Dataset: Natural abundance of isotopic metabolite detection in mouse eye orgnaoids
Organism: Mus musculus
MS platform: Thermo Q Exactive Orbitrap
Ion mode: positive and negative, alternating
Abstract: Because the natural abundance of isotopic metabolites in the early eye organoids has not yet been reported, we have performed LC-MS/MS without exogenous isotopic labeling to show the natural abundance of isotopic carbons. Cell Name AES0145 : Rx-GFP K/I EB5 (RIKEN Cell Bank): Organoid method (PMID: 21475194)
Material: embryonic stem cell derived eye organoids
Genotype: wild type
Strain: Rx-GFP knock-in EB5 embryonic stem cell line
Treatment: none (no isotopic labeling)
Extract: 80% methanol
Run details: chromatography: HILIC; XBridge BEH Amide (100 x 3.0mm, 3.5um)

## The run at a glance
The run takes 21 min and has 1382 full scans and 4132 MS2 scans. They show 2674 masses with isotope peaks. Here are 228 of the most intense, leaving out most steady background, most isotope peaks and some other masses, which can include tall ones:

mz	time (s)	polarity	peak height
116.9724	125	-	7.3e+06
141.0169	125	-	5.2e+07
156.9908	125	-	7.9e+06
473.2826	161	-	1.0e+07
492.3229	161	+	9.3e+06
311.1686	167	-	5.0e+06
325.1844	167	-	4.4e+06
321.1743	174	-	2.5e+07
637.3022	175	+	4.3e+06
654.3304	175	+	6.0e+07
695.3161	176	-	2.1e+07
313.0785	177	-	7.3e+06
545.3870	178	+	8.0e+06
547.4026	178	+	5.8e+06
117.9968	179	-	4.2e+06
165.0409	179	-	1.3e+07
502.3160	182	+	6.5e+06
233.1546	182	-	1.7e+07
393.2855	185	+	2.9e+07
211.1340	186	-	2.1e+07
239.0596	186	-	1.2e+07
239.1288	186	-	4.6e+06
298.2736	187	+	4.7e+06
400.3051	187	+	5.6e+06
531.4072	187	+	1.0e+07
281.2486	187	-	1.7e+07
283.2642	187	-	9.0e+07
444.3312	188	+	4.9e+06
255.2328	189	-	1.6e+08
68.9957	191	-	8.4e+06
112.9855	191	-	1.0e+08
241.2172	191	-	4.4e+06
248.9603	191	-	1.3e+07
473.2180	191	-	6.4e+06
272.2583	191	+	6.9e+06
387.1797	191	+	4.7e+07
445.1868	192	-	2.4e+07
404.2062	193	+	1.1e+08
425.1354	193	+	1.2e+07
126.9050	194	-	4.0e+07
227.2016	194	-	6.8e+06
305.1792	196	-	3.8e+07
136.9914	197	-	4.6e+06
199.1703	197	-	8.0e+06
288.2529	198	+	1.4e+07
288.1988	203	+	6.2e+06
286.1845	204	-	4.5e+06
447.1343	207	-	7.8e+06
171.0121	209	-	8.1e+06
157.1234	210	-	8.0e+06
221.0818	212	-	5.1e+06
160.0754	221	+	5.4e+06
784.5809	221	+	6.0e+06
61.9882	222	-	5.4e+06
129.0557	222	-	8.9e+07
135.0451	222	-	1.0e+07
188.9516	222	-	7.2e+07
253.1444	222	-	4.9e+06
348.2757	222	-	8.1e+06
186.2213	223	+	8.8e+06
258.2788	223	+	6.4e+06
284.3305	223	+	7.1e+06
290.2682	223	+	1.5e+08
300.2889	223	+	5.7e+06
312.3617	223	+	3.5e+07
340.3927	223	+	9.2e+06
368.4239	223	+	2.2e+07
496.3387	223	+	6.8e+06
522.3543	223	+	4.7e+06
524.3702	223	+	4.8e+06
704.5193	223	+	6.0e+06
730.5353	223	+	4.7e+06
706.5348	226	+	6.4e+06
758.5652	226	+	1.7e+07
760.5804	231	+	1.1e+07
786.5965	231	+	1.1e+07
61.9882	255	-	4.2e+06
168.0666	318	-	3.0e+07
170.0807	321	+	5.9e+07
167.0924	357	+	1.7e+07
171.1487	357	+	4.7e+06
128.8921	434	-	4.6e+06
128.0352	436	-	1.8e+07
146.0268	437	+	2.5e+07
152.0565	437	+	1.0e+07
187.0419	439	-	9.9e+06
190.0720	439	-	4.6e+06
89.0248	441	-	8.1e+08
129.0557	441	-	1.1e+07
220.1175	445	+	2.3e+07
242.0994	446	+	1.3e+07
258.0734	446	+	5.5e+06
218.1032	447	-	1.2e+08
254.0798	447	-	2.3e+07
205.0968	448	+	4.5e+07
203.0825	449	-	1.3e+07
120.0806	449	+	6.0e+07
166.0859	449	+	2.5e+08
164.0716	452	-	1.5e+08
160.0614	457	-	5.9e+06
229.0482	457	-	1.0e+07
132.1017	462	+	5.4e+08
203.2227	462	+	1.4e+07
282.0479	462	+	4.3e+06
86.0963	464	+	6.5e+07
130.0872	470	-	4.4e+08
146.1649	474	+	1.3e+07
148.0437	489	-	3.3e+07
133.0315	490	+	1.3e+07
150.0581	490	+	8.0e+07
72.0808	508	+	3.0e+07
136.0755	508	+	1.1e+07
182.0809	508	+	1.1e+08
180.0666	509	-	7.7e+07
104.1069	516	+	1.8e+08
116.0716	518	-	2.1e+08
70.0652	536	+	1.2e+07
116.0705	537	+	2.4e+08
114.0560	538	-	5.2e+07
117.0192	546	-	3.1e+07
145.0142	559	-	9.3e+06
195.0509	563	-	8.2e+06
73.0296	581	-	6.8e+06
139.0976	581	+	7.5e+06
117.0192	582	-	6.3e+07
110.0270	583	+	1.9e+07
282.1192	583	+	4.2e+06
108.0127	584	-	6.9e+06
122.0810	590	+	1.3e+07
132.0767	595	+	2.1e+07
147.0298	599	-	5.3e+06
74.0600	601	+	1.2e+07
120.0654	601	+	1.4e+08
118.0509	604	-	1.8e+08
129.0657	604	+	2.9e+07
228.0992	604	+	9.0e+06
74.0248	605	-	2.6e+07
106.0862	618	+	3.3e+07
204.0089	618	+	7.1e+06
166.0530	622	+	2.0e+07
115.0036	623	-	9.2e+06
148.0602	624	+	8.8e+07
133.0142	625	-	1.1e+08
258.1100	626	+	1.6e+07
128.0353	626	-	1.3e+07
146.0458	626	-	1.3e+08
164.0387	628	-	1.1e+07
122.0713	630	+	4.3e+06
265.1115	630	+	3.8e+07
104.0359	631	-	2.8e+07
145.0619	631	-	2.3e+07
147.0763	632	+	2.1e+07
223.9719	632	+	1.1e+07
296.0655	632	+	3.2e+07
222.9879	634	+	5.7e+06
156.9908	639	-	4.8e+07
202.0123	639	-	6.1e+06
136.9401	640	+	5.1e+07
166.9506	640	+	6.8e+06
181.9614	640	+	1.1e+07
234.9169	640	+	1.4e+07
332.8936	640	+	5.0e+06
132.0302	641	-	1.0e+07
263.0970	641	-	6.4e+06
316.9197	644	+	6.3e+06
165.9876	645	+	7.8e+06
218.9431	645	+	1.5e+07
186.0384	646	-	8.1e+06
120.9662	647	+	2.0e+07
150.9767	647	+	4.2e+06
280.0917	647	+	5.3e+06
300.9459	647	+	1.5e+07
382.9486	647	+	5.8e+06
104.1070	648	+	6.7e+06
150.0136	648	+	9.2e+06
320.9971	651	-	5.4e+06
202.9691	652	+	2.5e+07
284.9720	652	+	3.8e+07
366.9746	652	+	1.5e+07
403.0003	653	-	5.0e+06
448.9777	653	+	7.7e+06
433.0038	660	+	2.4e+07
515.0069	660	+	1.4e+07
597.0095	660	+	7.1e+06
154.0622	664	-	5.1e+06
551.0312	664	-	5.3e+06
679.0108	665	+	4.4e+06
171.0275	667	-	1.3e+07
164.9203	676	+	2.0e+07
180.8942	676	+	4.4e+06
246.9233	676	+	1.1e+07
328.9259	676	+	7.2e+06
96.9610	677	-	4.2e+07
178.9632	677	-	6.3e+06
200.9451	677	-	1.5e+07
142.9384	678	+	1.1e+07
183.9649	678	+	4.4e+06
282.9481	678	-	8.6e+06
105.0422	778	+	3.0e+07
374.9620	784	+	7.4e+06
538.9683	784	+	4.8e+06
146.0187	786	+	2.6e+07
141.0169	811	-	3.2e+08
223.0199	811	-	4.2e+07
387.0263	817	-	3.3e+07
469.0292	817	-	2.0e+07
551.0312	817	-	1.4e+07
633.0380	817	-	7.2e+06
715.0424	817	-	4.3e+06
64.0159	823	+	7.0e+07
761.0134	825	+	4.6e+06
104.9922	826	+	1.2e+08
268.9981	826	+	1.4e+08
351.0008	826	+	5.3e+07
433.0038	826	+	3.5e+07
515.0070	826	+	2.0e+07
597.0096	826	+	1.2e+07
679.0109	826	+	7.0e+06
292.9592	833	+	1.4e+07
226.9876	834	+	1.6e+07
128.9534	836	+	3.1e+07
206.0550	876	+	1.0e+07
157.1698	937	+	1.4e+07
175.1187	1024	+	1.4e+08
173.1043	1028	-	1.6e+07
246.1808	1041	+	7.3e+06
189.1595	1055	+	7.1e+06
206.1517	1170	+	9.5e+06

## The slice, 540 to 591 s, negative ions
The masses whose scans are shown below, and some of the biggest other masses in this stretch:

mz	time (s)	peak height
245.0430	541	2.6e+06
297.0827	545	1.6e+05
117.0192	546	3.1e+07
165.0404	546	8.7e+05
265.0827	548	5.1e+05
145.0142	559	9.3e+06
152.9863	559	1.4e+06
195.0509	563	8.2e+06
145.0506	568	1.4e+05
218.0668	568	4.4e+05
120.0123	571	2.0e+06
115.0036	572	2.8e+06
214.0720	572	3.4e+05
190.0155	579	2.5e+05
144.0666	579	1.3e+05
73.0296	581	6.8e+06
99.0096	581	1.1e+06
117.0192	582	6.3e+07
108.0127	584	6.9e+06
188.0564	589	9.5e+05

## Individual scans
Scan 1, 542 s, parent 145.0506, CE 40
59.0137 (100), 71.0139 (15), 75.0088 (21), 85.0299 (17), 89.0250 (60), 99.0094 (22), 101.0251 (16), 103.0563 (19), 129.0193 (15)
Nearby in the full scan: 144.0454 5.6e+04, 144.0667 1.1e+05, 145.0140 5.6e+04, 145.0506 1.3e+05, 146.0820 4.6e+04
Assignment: Composition C6H9O4-; not identified further. Estimated probability 1.00.
Fragment ions:
129.0193 = C5H5O4- (loss of CH4)
101.0251 = C4H5O3- (loss of C2H4O)
99.0094 = C4H3O3- (loss of C2H6O)
89.0250 = C3H5O3- (loss of C3H4O)
85.0299 = C4H5O2- (loss of C2H4O2)
75.0088 = C2H3O3- (loss of C4H6O)
71.0139 = C3H3O2- (loss of C3H6O2)
59.0137 = C2H3O2- (loss of C4H6O2)

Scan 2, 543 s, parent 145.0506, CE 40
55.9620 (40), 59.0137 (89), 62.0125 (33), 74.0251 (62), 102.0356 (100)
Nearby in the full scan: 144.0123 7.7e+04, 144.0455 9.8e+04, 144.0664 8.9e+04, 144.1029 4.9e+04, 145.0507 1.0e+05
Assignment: Composition C6H9O4-; not identified further. Much of the strong signal is not assigned to this ion. The spectrum may be mixed.

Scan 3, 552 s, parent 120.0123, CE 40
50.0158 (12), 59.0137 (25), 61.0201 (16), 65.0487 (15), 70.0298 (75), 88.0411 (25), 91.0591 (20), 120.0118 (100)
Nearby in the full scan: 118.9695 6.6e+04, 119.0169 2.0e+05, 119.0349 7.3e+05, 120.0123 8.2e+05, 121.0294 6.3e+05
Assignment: Best ion formula, uncertain: C3H6NO2S-. Estimated probability 0.89.
Ranked candidates for C3H7NO2S [M-H]-:
0.09 3-sulfanyloxypropanamide, NC(=O)CCOS
0.05 2-hydroxy-N-sulfanylpropanamide, CC(O)C(=O)NS
0.04 Cysteine, NC(CS)C(=O)O
0.82 something else
Fragment ions:
120.0118 = precursor
88.0411 = C3H6NO2- (loss of S)
70.0298 = C3H4NO- (loss of H2OS)
59.0137 = C2H3O2- (loss of CH3NS)

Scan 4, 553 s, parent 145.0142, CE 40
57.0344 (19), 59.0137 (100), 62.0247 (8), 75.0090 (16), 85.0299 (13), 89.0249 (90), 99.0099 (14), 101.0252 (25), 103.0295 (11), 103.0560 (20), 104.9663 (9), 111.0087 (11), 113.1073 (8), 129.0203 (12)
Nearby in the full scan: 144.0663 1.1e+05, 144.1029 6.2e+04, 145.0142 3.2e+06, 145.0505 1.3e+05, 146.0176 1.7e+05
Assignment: Composition C5H5O5-; not identified further. Estimated probability 0.98.
Fragment ions:
101.0252 = C4H5O3- (loss of CO2)
89.0249 = C3H5O3- (loss of C2O2)
75.0090 = C2H3O3- (loss of C3H2O2)
59.0137 = C2H3O2- (loss of C3H2O3)
57.0344 = C3H5O- (loss of C2O4)

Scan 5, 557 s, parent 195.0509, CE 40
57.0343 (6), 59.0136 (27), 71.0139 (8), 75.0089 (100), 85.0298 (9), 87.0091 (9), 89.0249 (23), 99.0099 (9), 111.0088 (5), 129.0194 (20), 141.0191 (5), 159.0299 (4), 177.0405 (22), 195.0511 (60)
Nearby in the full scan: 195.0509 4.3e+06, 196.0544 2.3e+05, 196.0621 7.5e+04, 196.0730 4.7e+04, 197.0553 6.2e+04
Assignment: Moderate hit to Gluconic acid, O=C(O)C(O)C(O)C(O)C(O)CO; C6H12O7 as [M-H]-. The formula is firmer than the structure. (Organooxygen compounds).
Fragment ions:
195.0511 = precursor
177.0405 = C6H9O6- (loss of H2O)
159.0299 = C6H7O5- (loss of 2 H2O)
129.0194 = C5H5O4-
89.0249 = C3H5O3- (loss of C3H6O4)
87.0091 = C3H3O3- (loss of C3H8O4)
85.0298 = C4H5O2- (loss of C2H6O5)
75.0089 = C2H3O3- (loss of C4H8O4)
71.0139 = C3H3O2- (loss of C3H8O5)
59.0136 = C2H3O2- (loss of C4H8O5)
57.0343 = C3H5O- (loss of C3H6O6)

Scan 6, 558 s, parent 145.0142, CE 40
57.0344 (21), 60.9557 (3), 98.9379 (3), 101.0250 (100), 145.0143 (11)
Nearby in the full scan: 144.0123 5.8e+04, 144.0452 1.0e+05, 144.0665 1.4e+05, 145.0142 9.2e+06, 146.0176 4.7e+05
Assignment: Composition C5H5O5-; not identified further. Estimated probability 1.00.
Fragment ions:
145.0143 = precursor
101.0250 = C4H5O3- (loss of CO2)
57.0344 = C3H5O- (loss of C2O4)

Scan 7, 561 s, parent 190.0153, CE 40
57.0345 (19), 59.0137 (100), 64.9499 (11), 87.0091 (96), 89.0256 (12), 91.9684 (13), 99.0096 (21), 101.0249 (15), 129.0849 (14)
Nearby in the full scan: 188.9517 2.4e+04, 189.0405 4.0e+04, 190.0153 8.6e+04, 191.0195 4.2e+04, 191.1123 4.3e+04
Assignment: No annotation.

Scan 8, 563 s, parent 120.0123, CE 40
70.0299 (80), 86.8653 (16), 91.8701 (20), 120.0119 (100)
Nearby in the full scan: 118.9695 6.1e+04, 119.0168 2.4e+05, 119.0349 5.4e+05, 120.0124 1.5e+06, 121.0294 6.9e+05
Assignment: Likely formula C3H7NO2S ([M-H]-, ion C3H6NO2S-). Estimated probability 0.71.
Fragment ions:
120.0119 = precursor
70.0299 = C3H4NO- (loss of H2OS)

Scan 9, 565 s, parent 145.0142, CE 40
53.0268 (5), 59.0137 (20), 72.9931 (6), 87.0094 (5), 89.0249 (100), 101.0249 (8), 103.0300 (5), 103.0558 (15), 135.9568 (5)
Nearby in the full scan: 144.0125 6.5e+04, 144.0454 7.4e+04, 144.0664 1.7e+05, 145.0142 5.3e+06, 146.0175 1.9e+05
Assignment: Composition C5H5O5-; not identified further. Estimated probability 0.98.
Fragment ions:
101.0249 = C4H5O3- (loss of CO2)
89.0249 = C3H5O3- (loss of C2O2)
87.0094 = C3H3O3- (loss of C2H2O2)
72.9931 = C2HO3- (loss of C3H4O2)
59.0137 = C2H3O2- (loss of C3H2O3)

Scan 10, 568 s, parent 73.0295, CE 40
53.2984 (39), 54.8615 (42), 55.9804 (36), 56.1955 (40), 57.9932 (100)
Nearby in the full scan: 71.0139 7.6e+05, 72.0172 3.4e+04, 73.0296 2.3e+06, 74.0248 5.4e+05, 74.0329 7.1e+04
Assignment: Composition C3H5O2-; not identified further. May be an in-source fragment. Much of the strong signal is not assigned to this ion.

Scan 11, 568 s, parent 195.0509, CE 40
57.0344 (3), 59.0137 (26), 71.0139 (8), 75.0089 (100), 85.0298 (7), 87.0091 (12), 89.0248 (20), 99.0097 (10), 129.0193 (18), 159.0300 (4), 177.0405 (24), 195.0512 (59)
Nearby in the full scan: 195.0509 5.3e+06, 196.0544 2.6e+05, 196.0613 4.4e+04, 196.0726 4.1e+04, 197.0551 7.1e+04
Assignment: C6H12O7, [M-H]-: Gluconic acid or an isomer (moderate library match). O=C(O)C(O)C(O)C(O)C(O)CO.
Fragment ions:
195.0512 = precursor
177.0405 = C6H9O6- (loss of H2O)
159.0300 = C6H7O5- (loss of 2 H2O)
129.0193 = C5H5O4-
99.0097 = C4H3O3-
89.0248 = C3H5O3- (loss of C3H6O4)
87.0091 = C3H3O3- (loss of C3H8O4)
85.0298 = C4H5O2- (loss of C2H6O5)
75.0089 = C2H3O3- (loss of C4H8O4)
71.0139 = C3H3O2- (loss of C3H8O5)
59.0137 = C2H3O2- (loss of C4H8O5)
57.0344 = C3H5O- (loss of C3H6O6)

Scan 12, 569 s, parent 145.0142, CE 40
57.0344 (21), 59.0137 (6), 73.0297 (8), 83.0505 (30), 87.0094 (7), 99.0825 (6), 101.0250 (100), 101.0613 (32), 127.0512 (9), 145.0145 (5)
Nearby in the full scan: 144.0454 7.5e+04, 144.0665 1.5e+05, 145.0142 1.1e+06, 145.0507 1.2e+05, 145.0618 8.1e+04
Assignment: Composition C5H5O5-; not identified further. Estimated probability 1.00.
Fragment ions:
145.0145 = precursor
101.0250 = C4H5O3- (loss of CO2)
87.0094 = C3H3O3- (loss of C2H2O2)
73.0297 = C3H5O2- (loss of C2O3)
59.0137 = C2H3O2- (loss of C3H2O3)
57.0344 = C3H5O- (loss of C2O4)

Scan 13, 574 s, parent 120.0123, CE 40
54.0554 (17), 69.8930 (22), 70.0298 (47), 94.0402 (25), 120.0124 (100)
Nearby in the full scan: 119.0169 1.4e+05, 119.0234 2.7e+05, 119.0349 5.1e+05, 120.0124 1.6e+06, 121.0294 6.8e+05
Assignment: Likely formula C3H7NO2S ([M-H]-, ion C3H6NO2S-).

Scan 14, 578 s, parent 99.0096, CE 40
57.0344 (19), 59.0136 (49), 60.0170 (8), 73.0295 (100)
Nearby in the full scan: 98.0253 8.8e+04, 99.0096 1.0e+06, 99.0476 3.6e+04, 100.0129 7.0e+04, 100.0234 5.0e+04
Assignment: Best ion formula, uncertain: C4H3O3-. Much of the strong signal is not assigned to this ion.

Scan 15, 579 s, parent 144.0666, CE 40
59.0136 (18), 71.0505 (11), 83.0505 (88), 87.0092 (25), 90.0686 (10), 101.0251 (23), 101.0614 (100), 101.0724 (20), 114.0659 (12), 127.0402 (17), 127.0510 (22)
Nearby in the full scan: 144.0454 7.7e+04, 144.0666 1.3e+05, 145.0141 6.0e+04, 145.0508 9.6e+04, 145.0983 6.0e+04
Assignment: Composition C6H10NO3-; not identified further. Estimated probability 0.99.
Fragment ions:
127.0402 = C6H7O3- (loss of NH3)
101.0614 = C5H9O2- (loss of HNCO)
101.0251 = C4H5O3- (loss of C2H5N)
87.0092 = C3H3O3- (loss of C3H7N)
83.0505 = C5H7O- (loss of CH3NO2)
71.0505 = C4H7O- (loss of C2H3NO2)
59.0136 = C2H3O2- (loss of C4H7NO)

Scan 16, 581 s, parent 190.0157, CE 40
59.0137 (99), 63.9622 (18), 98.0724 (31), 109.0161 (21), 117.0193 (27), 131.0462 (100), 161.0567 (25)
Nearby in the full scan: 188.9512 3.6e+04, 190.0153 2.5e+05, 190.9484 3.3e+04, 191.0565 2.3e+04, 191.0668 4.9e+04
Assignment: Unassigned.

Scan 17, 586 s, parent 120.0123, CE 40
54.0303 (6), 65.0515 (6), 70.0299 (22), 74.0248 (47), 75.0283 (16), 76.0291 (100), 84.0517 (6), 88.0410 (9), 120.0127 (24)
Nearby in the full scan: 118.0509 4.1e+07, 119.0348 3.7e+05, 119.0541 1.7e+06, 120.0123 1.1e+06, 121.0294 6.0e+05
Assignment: Composition C3H6NO2S-; not identified further.

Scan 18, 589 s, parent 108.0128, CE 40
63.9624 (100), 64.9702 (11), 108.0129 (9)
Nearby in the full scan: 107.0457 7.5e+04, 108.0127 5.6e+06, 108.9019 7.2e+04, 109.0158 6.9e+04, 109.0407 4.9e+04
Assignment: [M-H]- of C2H7NO2S, probably Hypotaurine, NCCS(=O)O. Estimated probability 0.72.
Ranked candidates for C2H7NO2S [M-H]-:
0.72 Hypotaurine, NCCS(=O)O
0.13 [methyl(sulfino)amino]methane, CN(C)S(=O)O
0.03 CCN[SH](=O)=O
0.12 something else
Fragment ions:
108.0129 = precursor
64.9702 = HO2S- (loss of C2H5N)

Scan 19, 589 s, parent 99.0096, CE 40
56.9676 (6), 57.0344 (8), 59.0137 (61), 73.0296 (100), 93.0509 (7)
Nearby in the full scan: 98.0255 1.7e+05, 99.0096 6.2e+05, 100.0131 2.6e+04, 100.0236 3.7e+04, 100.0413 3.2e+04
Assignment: Best ion formula, uncertain: C4H3O3-. Much of the strong signal is not assigned to this ion.

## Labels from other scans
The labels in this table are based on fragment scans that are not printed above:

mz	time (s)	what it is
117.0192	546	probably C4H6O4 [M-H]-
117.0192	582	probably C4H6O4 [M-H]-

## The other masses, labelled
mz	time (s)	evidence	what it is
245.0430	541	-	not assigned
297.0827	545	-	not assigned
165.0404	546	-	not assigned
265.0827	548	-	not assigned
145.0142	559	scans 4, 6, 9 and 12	C5H5O5-
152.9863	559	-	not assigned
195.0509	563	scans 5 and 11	tentatively Gluconic acid or an isomer, C6H12O7 [M-H]-
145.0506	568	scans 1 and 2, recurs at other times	C6H9O4- (perhaps background, or a peak's tail)
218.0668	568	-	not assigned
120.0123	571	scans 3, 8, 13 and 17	probably C3H7NO2S [M-H]-
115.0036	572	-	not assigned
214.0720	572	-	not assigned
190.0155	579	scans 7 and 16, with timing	probably [M-H+CH3COONa]- of the molecule that gives 108.0127 (likely Hypotaurine)
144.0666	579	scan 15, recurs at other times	C6H10NO3- (perhaps background, or a peak's tail)
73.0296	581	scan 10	probably C3H5O2- (the spectrum may be mixed)
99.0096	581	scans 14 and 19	tentatively C4H3O3- (the spectrum may be mixed)
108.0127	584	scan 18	likely Hypotaurine, C2H7NO2S [M-H]-
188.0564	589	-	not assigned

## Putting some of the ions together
- At 584 s, 2 masses probably come from one molecule, likely Hypotaurine (C2H7NO2S): 108.0127 [M-H]- and 190.0155 [M-H+CH3COONa]-.